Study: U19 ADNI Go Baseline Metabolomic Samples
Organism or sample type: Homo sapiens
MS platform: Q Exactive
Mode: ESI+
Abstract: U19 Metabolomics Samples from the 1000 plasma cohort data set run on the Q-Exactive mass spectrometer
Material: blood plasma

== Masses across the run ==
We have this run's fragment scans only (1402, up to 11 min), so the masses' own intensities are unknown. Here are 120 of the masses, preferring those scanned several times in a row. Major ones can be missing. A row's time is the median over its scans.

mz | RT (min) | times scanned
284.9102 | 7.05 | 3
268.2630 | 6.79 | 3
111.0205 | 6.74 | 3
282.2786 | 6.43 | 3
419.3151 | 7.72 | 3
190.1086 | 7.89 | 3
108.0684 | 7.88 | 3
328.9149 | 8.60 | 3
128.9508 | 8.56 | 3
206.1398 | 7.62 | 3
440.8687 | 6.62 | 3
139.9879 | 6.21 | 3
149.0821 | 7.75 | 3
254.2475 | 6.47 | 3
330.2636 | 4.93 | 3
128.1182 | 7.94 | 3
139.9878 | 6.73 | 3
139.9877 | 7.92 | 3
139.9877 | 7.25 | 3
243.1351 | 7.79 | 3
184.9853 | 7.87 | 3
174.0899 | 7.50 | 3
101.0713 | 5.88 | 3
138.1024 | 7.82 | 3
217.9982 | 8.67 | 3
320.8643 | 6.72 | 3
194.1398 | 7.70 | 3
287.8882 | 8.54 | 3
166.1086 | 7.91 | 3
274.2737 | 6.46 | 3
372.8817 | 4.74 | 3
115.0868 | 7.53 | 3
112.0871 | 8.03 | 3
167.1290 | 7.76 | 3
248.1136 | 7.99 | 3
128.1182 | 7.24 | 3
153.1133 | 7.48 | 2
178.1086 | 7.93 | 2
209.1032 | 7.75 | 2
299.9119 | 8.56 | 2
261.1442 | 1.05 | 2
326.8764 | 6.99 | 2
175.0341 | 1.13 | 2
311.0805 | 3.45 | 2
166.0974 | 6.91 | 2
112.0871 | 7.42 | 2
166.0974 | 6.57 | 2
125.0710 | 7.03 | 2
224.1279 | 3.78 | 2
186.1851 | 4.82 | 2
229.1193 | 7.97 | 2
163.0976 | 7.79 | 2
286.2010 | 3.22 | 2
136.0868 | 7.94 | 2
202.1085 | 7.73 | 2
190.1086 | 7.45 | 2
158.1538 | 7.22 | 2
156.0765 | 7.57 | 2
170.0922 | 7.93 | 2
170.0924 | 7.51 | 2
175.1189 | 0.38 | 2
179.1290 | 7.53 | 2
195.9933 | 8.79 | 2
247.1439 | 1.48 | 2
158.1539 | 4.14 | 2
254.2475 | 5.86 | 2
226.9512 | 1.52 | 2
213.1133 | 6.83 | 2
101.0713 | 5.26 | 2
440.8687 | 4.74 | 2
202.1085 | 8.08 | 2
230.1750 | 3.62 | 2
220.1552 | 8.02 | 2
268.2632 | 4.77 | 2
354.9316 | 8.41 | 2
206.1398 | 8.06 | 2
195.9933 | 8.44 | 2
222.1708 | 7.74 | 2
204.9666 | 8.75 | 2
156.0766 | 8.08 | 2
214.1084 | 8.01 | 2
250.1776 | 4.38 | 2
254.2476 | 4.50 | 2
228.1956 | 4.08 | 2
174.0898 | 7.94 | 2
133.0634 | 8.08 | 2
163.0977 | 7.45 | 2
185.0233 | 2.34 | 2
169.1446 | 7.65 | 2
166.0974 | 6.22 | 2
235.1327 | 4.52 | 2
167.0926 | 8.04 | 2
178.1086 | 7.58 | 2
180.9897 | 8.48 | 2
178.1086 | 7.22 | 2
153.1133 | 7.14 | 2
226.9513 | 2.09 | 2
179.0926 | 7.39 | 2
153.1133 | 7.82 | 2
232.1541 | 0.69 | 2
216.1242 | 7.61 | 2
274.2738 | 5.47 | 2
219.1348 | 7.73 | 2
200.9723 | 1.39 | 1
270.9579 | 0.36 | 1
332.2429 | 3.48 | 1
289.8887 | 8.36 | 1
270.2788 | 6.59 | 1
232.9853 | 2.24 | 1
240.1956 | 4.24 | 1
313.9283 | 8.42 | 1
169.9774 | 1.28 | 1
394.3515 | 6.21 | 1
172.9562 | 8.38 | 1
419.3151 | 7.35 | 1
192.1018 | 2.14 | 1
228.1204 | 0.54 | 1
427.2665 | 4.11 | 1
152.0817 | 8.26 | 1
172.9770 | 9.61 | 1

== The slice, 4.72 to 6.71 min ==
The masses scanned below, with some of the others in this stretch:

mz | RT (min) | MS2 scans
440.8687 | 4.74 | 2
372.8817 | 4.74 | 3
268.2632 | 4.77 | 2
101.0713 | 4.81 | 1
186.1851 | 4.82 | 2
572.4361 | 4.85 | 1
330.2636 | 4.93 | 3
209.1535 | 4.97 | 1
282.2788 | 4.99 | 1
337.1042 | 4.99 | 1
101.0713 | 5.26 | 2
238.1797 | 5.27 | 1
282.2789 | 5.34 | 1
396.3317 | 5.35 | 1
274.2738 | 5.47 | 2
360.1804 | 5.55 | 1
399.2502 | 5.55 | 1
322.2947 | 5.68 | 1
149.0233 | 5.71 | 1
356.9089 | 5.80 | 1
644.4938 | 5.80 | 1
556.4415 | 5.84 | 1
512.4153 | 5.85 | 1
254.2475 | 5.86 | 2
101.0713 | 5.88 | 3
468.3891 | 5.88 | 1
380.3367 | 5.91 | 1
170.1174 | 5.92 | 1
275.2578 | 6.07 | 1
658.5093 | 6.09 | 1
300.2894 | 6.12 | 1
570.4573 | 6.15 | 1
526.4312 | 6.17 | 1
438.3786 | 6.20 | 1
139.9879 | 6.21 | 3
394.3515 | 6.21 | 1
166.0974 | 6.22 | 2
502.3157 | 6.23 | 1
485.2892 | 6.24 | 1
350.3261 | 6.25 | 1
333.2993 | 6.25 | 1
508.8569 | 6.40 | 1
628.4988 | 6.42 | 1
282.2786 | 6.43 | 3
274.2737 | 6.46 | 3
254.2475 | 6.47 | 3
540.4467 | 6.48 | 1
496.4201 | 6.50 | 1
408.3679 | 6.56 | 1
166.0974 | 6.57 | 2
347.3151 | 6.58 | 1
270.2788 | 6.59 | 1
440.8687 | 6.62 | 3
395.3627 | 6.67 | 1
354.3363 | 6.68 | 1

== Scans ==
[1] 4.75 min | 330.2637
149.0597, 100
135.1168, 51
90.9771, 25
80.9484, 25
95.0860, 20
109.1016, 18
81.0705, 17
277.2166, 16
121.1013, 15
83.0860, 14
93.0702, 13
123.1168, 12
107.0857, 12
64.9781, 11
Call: Ion formula C18H36NO4+; adduct and structure open.
Peak formulas, by exact mass: 81.0705 = C6H9+; 83.0860 = C6H11+; 93.0702 = C7H9+; 95.0860 = C7H11+; 107.0857 = C8H11+; 109.1016 = C8H13+; 121.1013 = C9H13+; 123.1168 = C9H15+; 135.1168 = C10H15+; 149.0597 = C9H9O2+; 277.2166 = C18H29O2+ (2 H2O + NH3 lost)

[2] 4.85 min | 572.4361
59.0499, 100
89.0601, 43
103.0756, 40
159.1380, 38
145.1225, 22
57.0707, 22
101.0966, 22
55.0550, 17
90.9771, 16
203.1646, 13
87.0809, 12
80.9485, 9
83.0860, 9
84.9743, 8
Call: Ion C28H62NO10+, likely [M+NH4]+ of C28H58O10; structure open.
Peak formulas, by exact mass: 55.0550 = C4H7+; 57.0707 = C4H9+; 59.0499 = C3H7O+; 83.0860 = C6H11+; 87.0809 = C5H11O+; 89.0601 = C4H9O2+; 101.0966 = C6H13O+; 103.0756 = C5H11O2+; 145.1225 = C8H17O2+; 159.1380 = C9H19O2+; 203.1646 = C11H23O3+

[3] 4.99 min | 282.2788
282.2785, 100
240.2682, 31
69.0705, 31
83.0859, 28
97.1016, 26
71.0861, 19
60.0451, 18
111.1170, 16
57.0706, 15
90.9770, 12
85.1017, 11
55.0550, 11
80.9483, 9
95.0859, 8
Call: Ion formula C18H36NO+; adduct and structure open.
Structure candidates, most likely first: CCCCCCC=CCCCCCCCCNC(C)=O as [M+H]+ (in silico): 0.08; N-[(2S,3R)-3-hydroxyhexadecan-2-yl]acetamide, CCCCCCCCCCCCCC(O)C(C)NC(C)=O as [M+H-H2O]+: 0.04; not listed: 0.88
Peak formulas, by exact mass: 55.0550 = C4H7+; 57.0706 = C4H9+; 60.0451 = C2H6NO+; 69.0705 = C5H9+; 71.0861 = C5H11+; 83.0859 = C6H11+; 85.1017 = C6H13+; 95.0859 = C7H11+; 97.1016 = C7H13+; 111.1170 = C8H15+; 240.2682 = C16H34N+ (C2H2O lost); 282.2785 = precursor

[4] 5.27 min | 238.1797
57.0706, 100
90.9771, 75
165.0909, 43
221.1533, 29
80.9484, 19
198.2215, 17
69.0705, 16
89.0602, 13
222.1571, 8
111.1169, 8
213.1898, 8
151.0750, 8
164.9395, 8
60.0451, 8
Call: Ion C14H24NO2+, likely [M+NH4]+ of C14H20O2; structure open.
Structure candidates for C14H20O2 [M+NH4]+, most likely first: 2,2,5,7,8-Pentamethyl-6-chromanol, Cc1c(C)c2c(c(C)c1O)CCC(C)(C)O2: 0.35; 2,6-Di-tert-butyl-1,4-benzoquinone, CC(C)(C)C1=CC(=O)C=C(C(C)(C)C)C1=O: 0.15; CC(C)(C)C1=CC(=O)C(C(C)(C)C)=CC1=O: 0.09; 3,5-Di-tert-butyl-o-benzoquinone, CC(C)(C)C1=CC(=O)C(=O)C(C(C)(C)C)=C1: 0.04; not listed: 0.37
Peak formulas, by exact mass: 57.0706 = C4H9+; 69.0705 = C5H9+; 111.1169 = C8H15+; 151.0750 = C9H11O2+ (C5H13N lost); 165.0909 = C10H13O2+ (C4H11N lost); 221.1533 = C14H21O2+ (NH3 lost)

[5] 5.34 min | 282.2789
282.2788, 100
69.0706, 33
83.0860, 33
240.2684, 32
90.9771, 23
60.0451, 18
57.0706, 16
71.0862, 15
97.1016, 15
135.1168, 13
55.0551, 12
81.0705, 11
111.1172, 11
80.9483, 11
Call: Ion formula C18H36NO+; adduct and structure open.
Structure candidates, most likely first: N-[(E)-hexadec-2-enyl]acetamide, CCCCCCCCCCCCCC=CCNC(C)=O as [M+H]+: 0.44; N-[(2S,3R)-3-hydroxyhexadecan-2-yl]acetamide, CCCCCCCCCCCCCC(O)C(C)NC(C)=O as [M+H-H2O]+: 0.08; not listed: 0.48
Peak formulas, by exact mass: 55.0551 = C4H7+; 57.0706 = C4H9+; 60.0451 = C2H6NO+; 69.0706 = C5H9+; 71.0862 = C5H11+; 81.0705 = C6H9+; 83.0860 = C6H11+; 97.1016 = C7H13+; 111.1172 = C8H15+; 135.1168 = C10H15+; 240.2684 = C16H34N+ (C2H2O lost); 282.2788 = precursor

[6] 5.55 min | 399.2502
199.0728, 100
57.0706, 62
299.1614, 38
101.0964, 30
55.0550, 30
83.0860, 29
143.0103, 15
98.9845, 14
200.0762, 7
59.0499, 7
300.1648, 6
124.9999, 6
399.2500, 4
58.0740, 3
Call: Tri(butoxyethyl)phosphate, CCCCOCCOP(=O)(OCCOCCCC)OCCOCCCC; C18H39O7P, [M+H]+. No standard was run. Class: Organic phosphoric acids and derivatives.
Structure candidates for C18H39O7P [M+H]+, most likely first: Tri(butoxyethyl)phosphate, CCCCOCCOP(=O)(OCCOCCCC)OCCOCCCC: 0.97; not listed: 0.03
Peak formulas, by exact mass: 55.0550 = C4H7+; 57.0706 = C4H9+ (*CCCC); 59.0499 = C3H7O+; 83.0860 = C6H11+; 98.9845 = H4O4P+; 101.0964 = C6H13O+ (*CCOCCCC); 124.9999 = C2H6O4P+; 143.0103 = C2H8O5P+; 199.0728 = C6H16O5P+; 299.1614 = C12H28O6P+ (*OP(=O)(OCCOCCCC)OCCOCCCC); 399.2500 = precursor

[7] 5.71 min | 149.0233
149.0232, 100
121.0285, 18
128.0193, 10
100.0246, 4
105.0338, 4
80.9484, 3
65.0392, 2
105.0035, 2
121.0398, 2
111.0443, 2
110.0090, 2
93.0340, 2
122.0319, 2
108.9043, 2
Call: Ion formula C8H5O3+; adduct and structure open.
Peak formulas, by exact mass: 65.0392 = C5H5+ (C3O3 lost); 93.0340 = C6H5O+ (C2O2 lost); 105.0338 = C7H5O+ (CO2 lost); 121.0285 = C7H5O2+ (CO lost); 149.0232 = precursor

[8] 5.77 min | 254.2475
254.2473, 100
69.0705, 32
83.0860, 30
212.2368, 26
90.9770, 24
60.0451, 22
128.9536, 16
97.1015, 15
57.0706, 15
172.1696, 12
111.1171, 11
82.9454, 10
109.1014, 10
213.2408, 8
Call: Ion formula C16H32NO+; adduct and structure open.
Structure candidates, most likely first: N-[(Z)-tetradec-9-enyl]acetamide, CCCCC=CCCCCCCCCNC(C)=O as [M+H]+: 0.12; N-(3-hydroxytetradecan-2-yl)acetamide, CCCCCCCCCCCC(O)C(C)NC(C)=O as [M+H-H2O]+: 0.07; not listed: 0.81
Peak formulas, by exact mass: 57.0706 = C4H9+; 60.0451 = C2H6NO+; 69.0705 = C5H9+; 83.0860 = C6H11+; 97.1015 = C7H13+; 109.1014 = C8H13+; 111.1171 = C8H15+; 172.1696 = C10H22NO+ (C6H10 lost); 212.2368 = C14H30N+ (C2H2O lost); 254.2473 = precursor

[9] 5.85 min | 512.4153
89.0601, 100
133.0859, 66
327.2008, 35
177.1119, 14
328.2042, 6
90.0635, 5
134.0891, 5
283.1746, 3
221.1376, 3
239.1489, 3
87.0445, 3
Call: Ion C26H58NO8+, likely [M+NH4]+ of C26H54O8; structure open. Class: Organooxygen compounds.
Peak formulas, by exact mass: 89.0601 = C4H9O2+; 133.0859 = C6H13O3+; 177.1119 = C8H17O4+; 327.2008 = C14H31O8+

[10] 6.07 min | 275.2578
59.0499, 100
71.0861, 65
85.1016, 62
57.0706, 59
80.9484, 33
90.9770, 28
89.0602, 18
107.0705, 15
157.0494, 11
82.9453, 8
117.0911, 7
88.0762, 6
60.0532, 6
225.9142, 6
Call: Ion C16H35O3+, likely [M+H]+ of C16H34O3; structure open.
Structure candidates for C16H34O3 [M+H]+, most likely first: 1-(1-decoxypropan-2-yloxy)propan-2-ol, CCCCCCCCCCOCC(C)OCC(C)O: 0.36; 2-(2-dodecoxyethoxy)ethanol, CCCCCCCCCCCCOCCOCCO: 0.08; 2-(2-decoxypropoxy)propan-1-ol, CCCCCCCCCCOC(C)COC(C)CO: 0.04; not listed: 0.52
Peak formulas, by exact mass: 57.0706 = C4H9+; 59.0499 = C3H7O+; 71.0861 = C5H11+; 85.1016 = C6H13+; 107.0705 = C4H11O3+; 117.0911 = C6H13O2+

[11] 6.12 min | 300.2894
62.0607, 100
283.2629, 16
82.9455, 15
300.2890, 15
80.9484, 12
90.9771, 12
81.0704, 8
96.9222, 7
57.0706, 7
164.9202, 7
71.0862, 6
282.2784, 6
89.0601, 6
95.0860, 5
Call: Level 3: NAE 16:0 | C18H37NO2 | [M+H]+.
Peak formulas, by exact mass: 57.0706 = C4H9+; 62.0607 = C2H8NO+; 71.0862 = C5H11+; 81.0704 = C6H9+; 95.0860 = C7H11+; 282.2784 = C18H36NO+ (H2O lost); 283.2629 = C18H35O2+ (NH3 lost); 300.2890 = precursor

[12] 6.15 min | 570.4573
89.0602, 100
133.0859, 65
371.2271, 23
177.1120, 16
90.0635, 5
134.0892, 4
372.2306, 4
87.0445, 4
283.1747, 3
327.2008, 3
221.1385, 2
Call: Ion C29H64NO9+, likely [M+NH4]+ of C29H60O9; structure open. Class: Organooxygen compounds.
Structure candidates for C29H60O9 [M+NH4]+, most likely first: CCCCCCCCCCCC(C)OCCOCCOCCOCCOCCOCCOCCOCCO: 0.26; CCCCCCCCCCCCCOCCOCCOCCOCCOCCOCCOCCOCCO: 0.14; CCCCCCCCCCC(CC)OCCOCCOCCOCCOCCOCCOCCOCCO (in silico): 0.04; CCCCCCC(CCCCCC)OCCOCCOCCOCCOCCOCCOCCOCCO (in silico): 0.03; not listed: 0.53
Peak formulas, by exact mass: 89.0602 = C4H9O2+; 133.0859 = C6H13O3+; 177.1120 = C8H17O4+; 371.2271 = C16H35O9+

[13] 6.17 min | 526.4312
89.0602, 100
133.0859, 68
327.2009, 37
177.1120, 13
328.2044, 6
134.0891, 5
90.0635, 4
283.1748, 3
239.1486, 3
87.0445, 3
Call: Ion C27H60NO8+, likely [M+NH4]+ of C27H56O8; structure open. Class: Organooxygen compounds.
Structure candidates for C27H56O8 [M+NH4]+, most likely first: CCCCCCCCCCCCCOCCOCCOCCOCCOCCOCCOCCO: 0.19; CCCCCCCCCCCC(C)OCCOCCOCCOCCOCCOCCOCCO (in silico): 0.10; not listed: 0.71
Peak formulas, by exact mass: 327.2009 = C14H31O8+

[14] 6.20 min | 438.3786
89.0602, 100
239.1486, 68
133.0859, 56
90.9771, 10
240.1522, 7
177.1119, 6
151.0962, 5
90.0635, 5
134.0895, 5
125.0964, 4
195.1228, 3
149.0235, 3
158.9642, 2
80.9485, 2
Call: Ion C23H52NO6+, likely [M+NH4]+ of C23H48O6; structure open.
Structure candidates for C23H48O6 [M+NH4]+, most likely first: 2-[2-[2-[2-(2-tridecoxyethoxy)ethoxy]ethoxy]ethoxy]ethanol, CCCCCCCCCCCCCOCCOCCOCCOCCOCCO: 0.13; CCCCCCCCCCCC(C)OCCOCCOCCOCCOCCO (in silico): 0.08; CCCCCCCC(CCCCC)OCCOCCOCCOCCOCCO: 0.03; not listed: 0.76
Peak formulas, by exact mass: 125.0964 = C8H13O+; 151.0962 = C6H15O4+; 239.1486 = C10H23O6+

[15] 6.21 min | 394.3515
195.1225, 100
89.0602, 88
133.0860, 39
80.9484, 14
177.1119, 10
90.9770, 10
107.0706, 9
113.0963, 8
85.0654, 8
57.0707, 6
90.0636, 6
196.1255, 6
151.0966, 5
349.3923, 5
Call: Ion C21H48NO5+, likely [M+NH4]+ of C21H44O5; structure open. Class: Organooxygen compounds.
Structure candidates for C21H44O5 [M+NH4]+, most likely first: 2-[2-[2-(2-tridecoxyethoxy)ethoxy]ethoxy]ethanol, CCCCCCCCCCCCCOCCOCCOCCOCCO: 0.13; 2-[2-[2-(2-tridecan-7-yloxyethoxy)ethoxy]ethoxy]ethanol, CCCCCCC(CCCCCC)OCCOCCOCCOCCO: 0.06; CCCCCCCCCCCC(C)OCCOCCOCCOCCO (in silico): 0.04; not listed: 0.77
Peak formulas, by exact mass: 57.0707 = C4H9+; 85.0654 = C5H9O+; 107.0706 = C4H11O3+; 113.0963 = C7H13O+; 151.0966 = C6H15O4+; 195.1225 = C8H19O5+

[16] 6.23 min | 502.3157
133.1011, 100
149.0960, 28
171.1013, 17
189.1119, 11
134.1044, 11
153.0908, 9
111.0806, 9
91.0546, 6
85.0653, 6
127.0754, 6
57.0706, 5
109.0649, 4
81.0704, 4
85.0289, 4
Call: C29H40O6, [M+NH4]+: CCCc1ccc(C2OC(C(O)CO)C3OC(c4ccc(CCC)cc4)OC(CCC)C3O2)cc1 or an isomer (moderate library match). Belongs to Benzenoids > Benzene and substituted derivatives.
Peak formulas, by exact mass: 85.0653 = C5H9O+; 91.0546 = C7H7+; 109.0649 = C7H9O+; 133.1011 = C10H13+; 149.0960 = C10H13O+; 153.0908 = C9H13O2+; 171.1013 = C9H15O3+; 189.1119 = C9H17O4+

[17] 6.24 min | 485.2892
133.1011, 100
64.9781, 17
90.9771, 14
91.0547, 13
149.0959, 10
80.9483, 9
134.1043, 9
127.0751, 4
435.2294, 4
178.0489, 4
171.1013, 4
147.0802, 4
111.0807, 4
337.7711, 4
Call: Comes out with scan 16, and together they fit one molecule, C29H40O6, as [M+NH4]+ there and [M+H]+ here. Likely CCCc1ccc(C2OC(C(O)CO)C3OC(c4ccc(CCC)cc4)OC(CCC)C3O2)cc1 (C29H40O6, [M+H]+). Class: Benzene and substituted derivatives.
Structure candidates for C29H40O6 [M+H]+, most likely first: CCCc1ccc(C2OC(C(O)CO)C3OC(c4ccc(CCC)cc4)OC(CCC)C3O2)cc1: 0.82; not listed: 0.18
Peak formulas, by exact mass: 91.0547 = C7H7+ benzyl/tropylium; 127.0751 = C7H11O2+; 133.1011 = C10H13+; 147.0802 = C10H11O+; 149.0959 = C10H13O+; 171.1013 = C9H15O3+

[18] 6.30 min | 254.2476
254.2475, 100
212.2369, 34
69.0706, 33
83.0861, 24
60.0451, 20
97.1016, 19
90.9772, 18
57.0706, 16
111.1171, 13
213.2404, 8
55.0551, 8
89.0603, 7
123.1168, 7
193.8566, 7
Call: Ion formula C16H32NO+; adduct and structure open.
Structure candidates, most likely first: N-[(Z)-tetradec-9-enyl]acetamide, CCCCC=CCCCCCCCCNC(C)=O as [M+H]+: 0.12; N-(3-hydroxytetradecan-2-yl)acetamide, CCCCCCCCCCCC(O)C(C)NC(C)=O as [M+H-H2O]+: 0.07; not listed: 0.81
Peak formulas, by exact mass: 55.0551 = C4H7+; 57.0706 = C4H9+; 60.0451 = C2H6NO+; 69.0706 = C5H9+; 83.0861 = C6H11+; 97.1016 = C7H13+; 111.1171 = C8H15+; 123.1168 = C9H15+; 212.2369 = C14H30N+ (C2H2O lost); 254.2475 = precursor

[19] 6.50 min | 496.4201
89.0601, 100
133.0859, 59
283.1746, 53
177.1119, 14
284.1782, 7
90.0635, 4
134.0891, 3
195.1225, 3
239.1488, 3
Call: Ion C26H58NO7+, likely [M+NH4]+ of C26H54O7; structure open. Class: Organooxygen compounds.
Peak formulas, by exact mass: 283.1746 = C12H27O7+

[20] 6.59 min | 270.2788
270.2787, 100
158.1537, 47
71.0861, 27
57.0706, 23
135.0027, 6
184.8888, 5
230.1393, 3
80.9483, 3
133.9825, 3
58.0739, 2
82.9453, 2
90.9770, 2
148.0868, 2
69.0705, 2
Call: Ion C17H36NO+, likely [M+H]+ of C17H35NO; structure open.
Structure candidates for C17H35NO [M+H]+, most likely first: N,N-bis(2-ethylhexyl)formamide, CCCCC(CC)CN(C=O)CC(CC)CCCC: 0.24; N-octylnonanamide, CCCCCCCCNC(=O)CCCCCCCC: 0.06; N,N-dioctylformamide, CCCCCCCCN(C=O)CCCCCCCC: 0.04; not listed: 0.66
Peak formulas, by exact mass: 57.0706 = C4H9+; 71.0861 = C5H11+; 158.1537 = C9H20NO+; 270.2787 = precursor

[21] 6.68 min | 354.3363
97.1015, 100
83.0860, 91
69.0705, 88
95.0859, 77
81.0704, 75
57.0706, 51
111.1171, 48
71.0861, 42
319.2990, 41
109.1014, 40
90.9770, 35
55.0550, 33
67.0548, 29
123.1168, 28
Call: Ion formula C22H44NO2+; adduct and structure open.
Peak formulas, by exact mass: 55.0550 = C4H7+; 57.0706 = C4H9+; 67.0548 = C5H7+; 69.0705 = C5H9+; 71.0861 = C5H11+; 81.0704 = C6H9+; 83.0860 = C6H11+; 95.0859 = C7H11+; 97.1015 = C7H13+; 109.1014 = C8H13+; 111.1171 = C8H15+; 123.1168 = C9H15+; 319.2990 = C22H39O+ (H2O + NH3 lost)

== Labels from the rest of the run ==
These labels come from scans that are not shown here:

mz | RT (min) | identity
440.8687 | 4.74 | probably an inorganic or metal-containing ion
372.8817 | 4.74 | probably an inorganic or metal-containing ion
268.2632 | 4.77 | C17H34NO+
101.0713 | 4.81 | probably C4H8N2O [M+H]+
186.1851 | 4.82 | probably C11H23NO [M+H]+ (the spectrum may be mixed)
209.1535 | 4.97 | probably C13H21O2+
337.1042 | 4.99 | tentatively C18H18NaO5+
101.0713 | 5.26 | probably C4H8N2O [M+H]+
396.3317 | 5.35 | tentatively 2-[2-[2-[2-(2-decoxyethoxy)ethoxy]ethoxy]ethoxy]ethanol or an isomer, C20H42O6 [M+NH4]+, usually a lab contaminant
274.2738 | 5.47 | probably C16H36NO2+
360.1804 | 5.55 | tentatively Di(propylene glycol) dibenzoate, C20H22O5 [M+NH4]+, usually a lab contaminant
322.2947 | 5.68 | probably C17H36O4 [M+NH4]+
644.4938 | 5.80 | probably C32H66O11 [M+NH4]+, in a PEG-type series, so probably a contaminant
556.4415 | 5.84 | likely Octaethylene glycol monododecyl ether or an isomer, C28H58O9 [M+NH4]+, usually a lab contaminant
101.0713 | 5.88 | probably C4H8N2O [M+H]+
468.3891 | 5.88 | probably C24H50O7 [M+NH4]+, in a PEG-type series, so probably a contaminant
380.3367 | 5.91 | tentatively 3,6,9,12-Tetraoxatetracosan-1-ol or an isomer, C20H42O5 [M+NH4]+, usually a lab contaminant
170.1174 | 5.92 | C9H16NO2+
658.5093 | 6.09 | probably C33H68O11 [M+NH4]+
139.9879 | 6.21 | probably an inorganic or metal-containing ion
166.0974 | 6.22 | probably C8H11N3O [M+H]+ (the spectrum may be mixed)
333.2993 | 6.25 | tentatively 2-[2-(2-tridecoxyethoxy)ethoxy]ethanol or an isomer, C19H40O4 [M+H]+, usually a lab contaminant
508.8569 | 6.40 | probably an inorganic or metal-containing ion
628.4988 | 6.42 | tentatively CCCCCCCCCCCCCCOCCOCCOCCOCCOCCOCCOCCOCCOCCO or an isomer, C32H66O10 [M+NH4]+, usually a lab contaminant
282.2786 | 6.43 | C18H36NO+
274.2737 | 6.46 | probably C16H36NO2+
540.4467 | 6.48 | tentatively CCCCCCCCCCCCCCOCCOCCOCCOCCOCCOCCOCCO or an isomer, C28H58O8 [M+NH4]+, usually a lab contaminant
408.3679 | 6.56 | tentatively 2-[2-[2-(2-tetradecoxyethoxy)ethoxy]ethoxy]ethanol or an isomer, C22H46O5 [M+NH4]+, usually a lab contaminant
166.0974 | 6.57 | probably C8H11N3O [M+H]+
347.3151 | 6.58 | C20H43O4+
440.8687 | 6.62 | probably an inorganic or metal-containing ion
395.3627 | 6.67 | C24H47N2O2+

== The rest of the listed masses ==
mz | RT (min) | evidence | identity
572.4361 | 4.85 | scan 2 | probably C28H58O10 [M+NH4]+
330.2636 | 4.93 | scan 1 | C18H36NO4+
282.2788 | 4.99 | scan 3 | C18H36NO+
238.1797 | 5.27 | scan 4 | probably C14H20O2 [M+NH4]+
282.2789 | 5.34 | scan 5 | C18H36NO+
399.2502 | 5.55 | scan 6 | Tri(butoxyethyl)phosphate, C18H39O7P [M+H]+, usually a lab contaminant
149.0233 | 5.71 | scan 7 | C8H5O3+
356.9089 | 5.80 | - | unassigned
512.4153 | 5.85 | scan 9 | probably C26H54O8 [M+NH4]+, in a PEG-type series, so probably a contaminant
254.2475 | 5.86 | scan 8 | C16H32NO+
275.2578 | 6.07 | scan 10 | probably C16H34O3 [M+H]+
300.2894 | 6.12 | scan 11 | NAE 16:0, C18H37NO2 [M+H]+
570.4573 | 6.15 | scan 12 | probably C29H60O9 [M+NH4]+, in a PEG-type series, so probably a contaminant
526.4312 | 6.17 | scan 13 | probably C27H56O8 [M+NH4]+, in a PEG-type series, so probably a contaminant
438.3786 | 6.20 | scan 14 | probably C23H48O6 [M+NH4]+, in a PEG-type series, so probably a contaminant
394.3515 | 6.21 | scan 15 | probably C21H44O5 [M+NH4]+, in a PEG-type series, so probably a contaminant
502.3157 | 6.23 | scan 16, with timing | probably [M+NH4]+ of the molecule that gives 485.2892 (C29H40O6)
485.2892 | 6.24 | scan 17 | likely CCCc1ccc(C2OC(C(O)CO)C3OC(c4ccc(CCC)cc4)OC(CCC)C3O2)cc1, C29H40O6 [M+H]+
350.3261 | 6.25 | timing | probably [M+NH4]+ of the molecule that gives 333.2993 (tentatively 2-[2-(2-tridecoxyethoxy)ethoxy]ethanol or an isomer), usually a lab contaminant
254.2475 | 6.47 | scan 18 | C16H32NO+
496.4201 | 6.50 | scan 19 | probably C26H54O7 [M+NH4]+, in a PEG-type series, so probably a contaminant
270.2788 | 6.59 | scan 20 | probably C17H35NO [M+H]+
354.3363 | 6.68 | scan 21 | C22H44NO2+

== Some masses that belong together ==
- At 6.24 min, 2 masses probably come from one molecule, likely CCCc1ccc(C2OC(C(O)CO)C3OC(c4ccc(CCC)cc4)OC(CCC)C3O2)cc1 (C29H40O6): 485.2892 [M+H]+ and 502.3157 [M+NH4]+.
- At 6.25 min, 2 masses probably come from one molecule, tentatively 2-[2-(2-tridecoxyethoxy)ethoxy]ethanol or an isomer (C19H40O4), usually a lab contaminant: 333.2993 [M+H]+ and 350.3261 [M+NH4]+.